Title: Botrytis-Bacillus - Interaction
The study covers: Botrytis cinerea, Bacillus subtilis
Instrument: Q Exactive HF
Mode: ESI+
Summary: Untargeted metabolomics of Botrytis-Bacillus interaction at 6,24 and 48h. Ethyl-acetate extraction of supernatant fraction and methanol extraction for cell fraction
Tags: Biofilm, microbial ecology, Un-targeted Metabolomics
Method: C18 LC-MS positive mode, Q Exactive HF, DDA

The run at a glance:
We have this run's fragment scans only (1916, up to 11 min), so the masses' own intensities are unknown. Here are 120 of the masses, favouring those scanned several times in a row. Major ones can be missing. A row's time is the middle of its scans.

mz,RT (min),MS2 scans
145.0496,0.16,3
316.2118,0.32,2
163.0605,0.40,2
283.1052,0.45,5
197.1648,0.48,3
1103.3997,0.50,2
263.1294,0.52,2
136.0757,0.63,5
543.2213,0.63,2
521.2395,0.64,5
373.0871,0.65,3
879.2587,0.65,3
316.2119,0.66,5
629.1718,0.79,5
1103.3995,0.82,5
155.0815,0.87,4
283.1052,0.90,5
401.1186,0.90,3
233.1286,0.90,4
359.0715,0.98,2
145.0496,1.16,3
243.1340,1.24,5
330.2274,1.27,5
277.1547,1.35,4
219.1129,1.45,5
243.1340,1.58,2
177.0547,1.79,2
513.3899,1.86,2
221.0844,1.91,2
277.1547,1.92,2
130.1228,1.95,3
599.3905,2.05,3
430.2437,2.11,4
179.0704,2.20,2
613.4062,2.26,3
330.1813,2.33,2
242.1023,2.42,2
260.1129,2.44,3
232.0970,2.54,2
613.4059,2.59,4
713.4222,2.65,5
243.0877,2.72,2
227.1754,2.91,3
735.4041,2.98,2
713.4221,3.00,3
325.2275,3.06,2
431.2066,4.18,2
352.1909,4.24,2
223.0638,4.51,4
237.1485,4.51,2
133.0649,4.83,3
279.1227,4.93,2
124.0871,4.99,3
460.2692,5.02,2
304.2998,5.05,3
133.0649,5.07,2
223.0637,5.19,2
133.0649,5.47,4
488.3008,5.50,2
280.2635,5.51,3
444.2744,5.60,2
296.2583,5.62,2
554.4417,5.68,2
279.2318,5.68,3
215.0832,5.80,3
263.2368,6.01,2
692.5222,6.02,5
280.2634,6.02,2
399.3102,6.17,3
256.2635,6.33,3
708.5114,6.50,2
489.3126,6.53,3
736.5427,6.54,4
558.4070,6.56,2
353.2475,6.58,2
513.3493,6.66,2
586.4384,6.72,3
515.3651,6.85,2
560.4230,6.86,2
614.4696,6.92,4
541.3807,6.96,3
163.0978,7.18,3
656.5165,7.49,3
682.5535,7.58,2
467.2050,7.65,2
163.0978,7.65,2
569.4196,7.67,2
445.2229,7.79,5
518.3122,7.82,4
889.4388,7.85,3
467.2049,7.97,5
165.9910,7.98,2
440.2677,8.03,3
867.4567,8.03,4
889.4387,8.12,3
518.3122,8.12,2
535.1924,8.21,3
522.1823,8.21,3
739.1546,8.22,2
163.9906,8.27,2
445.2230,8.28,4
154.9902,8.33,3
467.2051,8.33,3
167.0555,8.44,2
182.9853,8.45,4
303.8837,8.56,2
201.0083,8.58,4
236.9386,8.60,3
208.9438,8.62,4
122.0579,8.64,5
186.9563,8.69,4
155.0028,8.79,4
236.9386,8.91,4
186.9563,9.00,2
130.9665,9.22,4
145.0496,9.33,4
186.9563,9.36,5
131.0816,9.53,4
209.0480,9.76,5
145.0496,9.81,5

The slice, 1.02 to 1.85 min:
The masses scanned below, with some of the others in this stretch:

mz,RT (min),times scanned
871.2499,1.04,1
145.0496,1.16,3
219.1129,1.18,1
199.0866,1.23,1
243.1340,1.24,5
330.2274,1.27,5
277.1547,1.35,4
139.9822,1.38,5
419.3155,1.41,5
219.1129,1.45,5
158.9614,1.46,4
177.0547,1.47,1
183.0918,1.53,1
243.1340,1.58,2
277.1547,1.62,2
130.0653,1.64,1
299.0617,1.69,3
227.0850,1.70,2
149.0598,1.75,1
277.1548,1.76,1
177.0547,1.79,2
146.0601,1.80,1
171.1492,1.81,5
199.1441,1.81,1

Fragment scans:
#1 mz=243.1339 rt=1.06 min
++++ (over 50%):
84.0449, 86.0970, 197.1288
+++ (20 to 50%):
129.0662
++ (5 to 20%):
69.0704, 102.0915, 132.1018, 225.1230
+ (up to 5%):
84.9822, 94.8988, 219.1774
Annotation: C11H19N2O4+; most likely C11H18N2O4 as [M+H]+. No structure assigned.
Annotated peaks: 69.0704 C5H9+; 84.0449 C4H6NO+; 86.0970 C5H12N+; 102.0915 C5H12NO+; 129.0662 C5H9N2O2+; 132.1018 C6H14NO2+; 197.1288 C10H17N2O2+; 225.1230 C11H17N2O3+
Ranked candidates for C11H18N2O4 [M+H]+: 3-(5-butan-2-yl-3,6-dioxopiperazin-2-yl)propanoic acid, CCC(C)C1NC(=O)C(CCC(=O)O)NC1=O, p=7%; PyroglutamylIsoleucine, CCC(C)C(NC(=O)C1CCC(=O)N1)C(=O)O, p=6%; Pyroglutamylleucine, CC(C)CC(NC(=O)C1CCC(=O)N1)C(=O)O, p=5%; other, p=82%

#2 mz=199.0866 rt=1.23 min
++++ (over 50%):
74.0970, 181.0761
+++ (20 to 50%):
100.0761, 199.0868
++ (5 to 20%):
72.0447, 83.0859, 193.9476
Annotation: C12H11N2O+; most likely C12H10N2O as [M+H]+. No structure assigned.

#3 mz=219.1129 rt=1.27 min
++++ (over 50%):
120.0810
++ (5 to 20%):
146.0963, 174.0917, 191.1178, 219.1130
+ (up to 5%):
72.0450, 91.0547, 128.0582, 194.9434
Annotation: The ion is C12H15N2O2+.
Annotated peaks: 72.0450 C3H6NO+; 120.0810 C8H10N+; 146.0963 C10H12N+; 174.0917 C11H12NO+; 191.1178 C11H15N2O+; 219.1130 C12H15N2O2+ precursor
Ranked candidates for C12H14N2O2 [M+H]+: Cyclo(L-Phe-Ala), CC1NC(=O)C(Cc2ccccc2)NC1=O, p=46%; other, p=54%

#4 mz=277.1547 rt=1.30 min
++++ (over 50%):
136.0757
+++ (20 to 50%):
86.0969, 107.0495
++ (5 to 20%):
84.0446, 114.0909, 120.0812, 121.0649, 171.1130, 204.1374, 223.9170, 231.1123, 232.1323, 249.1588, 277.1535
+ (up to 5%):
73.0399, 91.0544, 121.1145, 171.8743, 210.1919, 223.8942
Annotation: Formula C15H20N2O3, ion [M+H]+. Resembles Cyclo(Tyr-Leu) (CC(C)CC1NC(=O)C(Cc2ccc(O)cc2)NC1=O) but not peak for peak; possibly an isomer.
Annotated peaks: 73.0399 C2H5N2O+; 86.0969 C5H12N+; 91.0544 C7H7+; 107.0495 C7H7O+; 114.0909 C6H12NO+; 121.0649 C8H9O+; 136.0757 C8H10NO+; 171.1130 C8H15N2O2+; 277.1535 C15H21N2O3+ precursor

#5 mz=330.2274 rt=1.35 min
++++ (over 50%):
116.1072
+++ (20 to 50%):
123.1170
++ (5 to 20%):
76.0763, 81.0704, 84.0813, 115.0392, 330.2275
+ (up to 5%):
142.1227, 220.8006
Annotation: C17H32NO5+; most likely C17H31NO5 as [M+H]+. No structure assigned.
Annotated peaks: 76.0763 C3H10NO+; 81.0704 C6H9+; 84.0813 C5H10N+; 115.0392 C5H7O3+; 116.1072 C6H14NO+; 123.1170 C9H15+; 142.1227 C8H16NO+; 330.2275 C17H32NO5+ precursor
Ranked candidates for C17H31NO5 [M+H]+: COCCN1C(C)(C)CC(OC(=O)CCCC(=O)O)CC1(C)C (in silico), p=9%; COCCN1C(C)(C)CC(OC(=O)CCC(=O)OC)CC1(C)C (in silico), p=6%; other, p=85%

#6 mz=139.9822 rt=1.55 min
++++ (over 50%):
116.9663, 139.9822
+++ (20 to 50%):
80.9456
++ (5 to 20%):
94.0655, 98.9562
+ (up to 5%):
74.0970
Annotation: Likely inorganic or metal-containing ion.

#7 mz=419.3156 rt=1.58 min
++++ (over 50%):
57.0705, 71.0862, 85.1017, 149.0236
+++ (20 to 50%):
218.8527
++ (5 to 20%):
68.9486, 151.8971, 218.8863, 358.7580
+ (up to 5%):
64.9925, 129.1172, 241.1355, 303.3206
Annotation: C26H43O4+; most likely C26H42O4 as [M+H]+. No structure assigned.
Annotated peaks: 57.0705 C4H9+; 71.0862 C5H11+; 85.1017 C6H13+; 149.0236 C8H5O3+

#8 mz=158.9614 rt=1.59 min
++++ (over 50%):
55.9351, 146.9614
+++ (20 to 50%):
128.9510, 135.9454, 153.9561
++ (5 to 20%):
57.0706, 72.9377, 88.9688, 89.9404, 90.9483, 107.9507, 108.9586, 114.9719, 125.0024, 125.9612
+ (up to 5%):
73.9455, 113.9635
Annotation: Likely salt cluster ion.

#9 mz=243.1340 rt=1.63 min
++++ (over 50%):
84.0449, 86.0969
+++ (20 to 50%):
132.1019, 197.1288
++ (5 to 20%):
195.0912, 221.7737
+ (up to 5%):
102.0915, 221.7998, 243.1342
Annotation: The ion is C11H19N2O4+.
Annotated peaks: 84.0449 C4H6NO+; 86.0969 C5H12N+; 132.1019 C6H14NO2+; 197.1288 C10H17N2O2+; 243.1342 C11H19N2O4+ precursor

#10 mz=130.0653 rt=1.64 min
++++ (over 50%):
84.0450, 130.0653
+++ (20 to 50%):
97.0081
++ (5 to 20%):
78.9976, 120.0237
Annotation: Best ion formula, uncertain: C9H8N+. Much of the strong signal is not assigned to this ion.

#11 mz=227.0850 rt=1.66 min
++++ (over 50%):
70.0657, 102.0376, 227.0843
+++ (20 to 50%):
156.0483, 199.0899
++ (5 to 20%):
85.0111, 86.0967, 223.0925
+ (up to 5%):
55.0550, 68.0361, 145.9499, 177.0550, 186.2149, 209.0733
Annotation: C10H15N2O2S+; most likely C10H14N2O2S as [M+H]+. No structure assigned.
Annotated peaks: 55.0550 C4H7+; 70.0657 C4H8N+; 85.0111 C4H5S+; 86.0967 C5H12N+; 102.0376 C4H8NS+; 156.0483 C7H10NOS+; 199.0899 C9H15N2OS+; 227.0843 C10H15N2O2S+ precursor
Ranked candidates for C10H14N2O2S [M+H]+: 5-sulfanyl-1,7-diazatricyclo[7.3.0.03,7]dodecane-2,8-dione, O=C1C2CC(S)CN2C(=O)C2CCCN12, p=11%; O=C1C2CSCCN2C(=O)C2CCCN12 (in silico), p=8%; CC1SCC2C(=O)N3CCCC3C(=O)N12 (in silico), p=4%; other, p=77%

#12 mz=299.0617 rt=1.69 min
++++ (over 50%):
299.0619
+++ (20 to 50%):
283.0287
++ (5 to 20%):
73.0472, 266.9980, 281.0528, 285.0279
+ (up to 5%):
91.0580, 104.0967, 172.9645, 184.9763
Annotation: Likely metal adduct ion.

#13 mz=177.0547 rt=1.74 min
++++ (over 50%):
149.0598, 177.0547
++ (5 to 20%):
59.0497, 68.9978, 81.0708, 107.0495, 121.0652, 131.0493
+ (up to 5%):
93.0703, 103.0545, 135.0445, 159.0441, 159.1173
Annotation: The ion is C10H9O3+.
Annotated peaks: 68.9978 C3HO2+; 93.0703 C7H9+; 103.0545 C8H7+; 107.0495 C7H7O+; 121.0652 C8H9O+; 131.0493 C9H7O+; 135.0445 C8H7O2+; 149.0598 C9H9O2+; 177.0547 C10H9O3+ precursor

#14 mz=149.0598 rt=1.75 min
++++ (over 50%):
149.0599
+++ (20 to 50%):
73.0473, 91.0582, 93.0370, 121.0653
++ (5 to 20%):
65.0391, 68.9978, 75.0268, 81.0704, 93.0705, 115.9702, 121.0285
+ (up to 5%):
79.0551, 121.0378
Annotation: The ion is C9H9O2+.

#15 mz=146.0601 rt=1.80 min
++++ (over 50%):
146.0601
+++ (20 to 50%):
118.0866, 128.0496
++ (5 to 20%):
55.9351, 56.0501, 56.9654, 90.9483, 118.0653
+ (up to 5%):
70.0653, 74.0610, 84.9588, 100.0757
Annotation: The ion is C9H8NO+.

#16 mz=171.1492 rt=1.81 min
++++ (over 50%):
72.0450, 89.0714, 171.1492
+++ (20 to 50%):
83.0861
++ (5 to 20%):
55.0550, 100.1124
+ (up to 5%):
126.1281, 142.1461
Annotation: C9H19N2O+; most likely C9H18N2O as [M+H]+. No structure assigned.
Annotated peaks: 55.0550 C4H7+; 72.0450 C3H6NO+; 83.0861 C6H11+; 89.0714 C3H9N2O+; 100.1124 C6H14N+; 171.1492 C9H19N2O+ precursor
Ranked candidates for C9H18N2O [M+H]+: 3-Cyclohexyl-1,1-dimethylurea, CN(C)C(=O)NC1CCCCC1, p=14%; other, p=86%

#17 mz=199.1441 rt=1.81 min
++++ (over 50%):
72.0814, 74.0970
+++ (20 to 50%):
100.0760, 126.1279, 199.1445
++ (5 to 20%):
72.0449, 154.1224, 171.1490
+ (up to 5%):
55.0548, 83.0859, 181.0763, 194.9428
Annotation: The ion is C10H19N2O2+.
Annotated peaks: 72.0449 C3H6NO+; 72.0814 C4H10N+; 74.0970 C4H12N+; 83.0859 C6H11+; 100.0760 C5H10NO+; 126.1279 C8H16N+; 154.1224 C9H16NO+; 171.1490 C9H19N2O+; 199.1445 C10H19N2O2+ precursor
Ranked candidates for C10H18N2O2 [M+H]+: 3,6-Diisopropylpiperazine-2,5-dione, CC(C)C1NC(=O)C(C(C)C)NC1=O, p=16%; other, p=84%

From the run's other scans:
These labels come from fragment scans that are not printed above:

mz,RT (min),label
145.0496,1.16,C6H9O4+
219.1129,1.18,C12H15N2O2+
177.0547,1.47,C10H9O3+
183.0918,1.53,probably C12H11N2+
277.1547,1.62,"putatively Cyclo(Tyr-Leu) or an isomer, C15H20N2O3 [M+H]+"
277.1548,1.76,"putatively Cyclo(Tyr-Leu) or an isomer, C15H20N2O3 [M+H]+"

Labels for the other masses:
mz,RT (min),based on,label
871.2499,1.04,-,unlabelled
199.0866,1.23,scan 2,probably C12H10N2O [M+H]+
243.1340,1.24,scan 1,probably C11H18N2O4 [M+H]+
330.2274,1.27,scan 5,probably C17H31NO5 [M+H]+
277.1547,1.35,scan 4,"tentatively Cyclo(Tyr-Leu) or an isomer, C15H20N2O3 [M+H]+"
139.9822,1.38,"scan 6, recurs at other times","probably an inorganic or metal-containing ion (perhaps background, or a peak's tail)"
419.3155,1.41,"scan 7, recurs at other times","probably C26H42O4 [M+H]+ (perhaps background, or a peak's tail)"
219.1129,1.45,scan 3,C12H15N2O2+
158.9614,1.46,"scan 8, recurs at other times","probably a salt cluster ion (perhaps background, or a peak's tail)"
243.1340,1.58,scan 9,C11H19N2O4+
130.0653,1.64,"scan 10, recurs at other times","tentatively C9H8N+ (the spectrum may be mixed) (perhaps background, or a peak's tail)"
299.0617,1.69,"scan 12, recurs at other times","probably a metal adduct ion (perhaps background, or a peak's tail)"
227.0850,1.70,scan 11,probably C10H14N2O2S [M+H]+
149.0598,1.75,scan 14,probably C9H9O2+
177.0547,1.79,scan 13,C10H9O3+
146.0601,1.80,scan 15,probably C9H8NO+
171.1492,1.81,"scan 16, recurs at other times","probably C9H18N2O [M+H]+ (perhaps background, or a peak's tail)"
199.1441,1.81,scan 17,C10H19N2O2+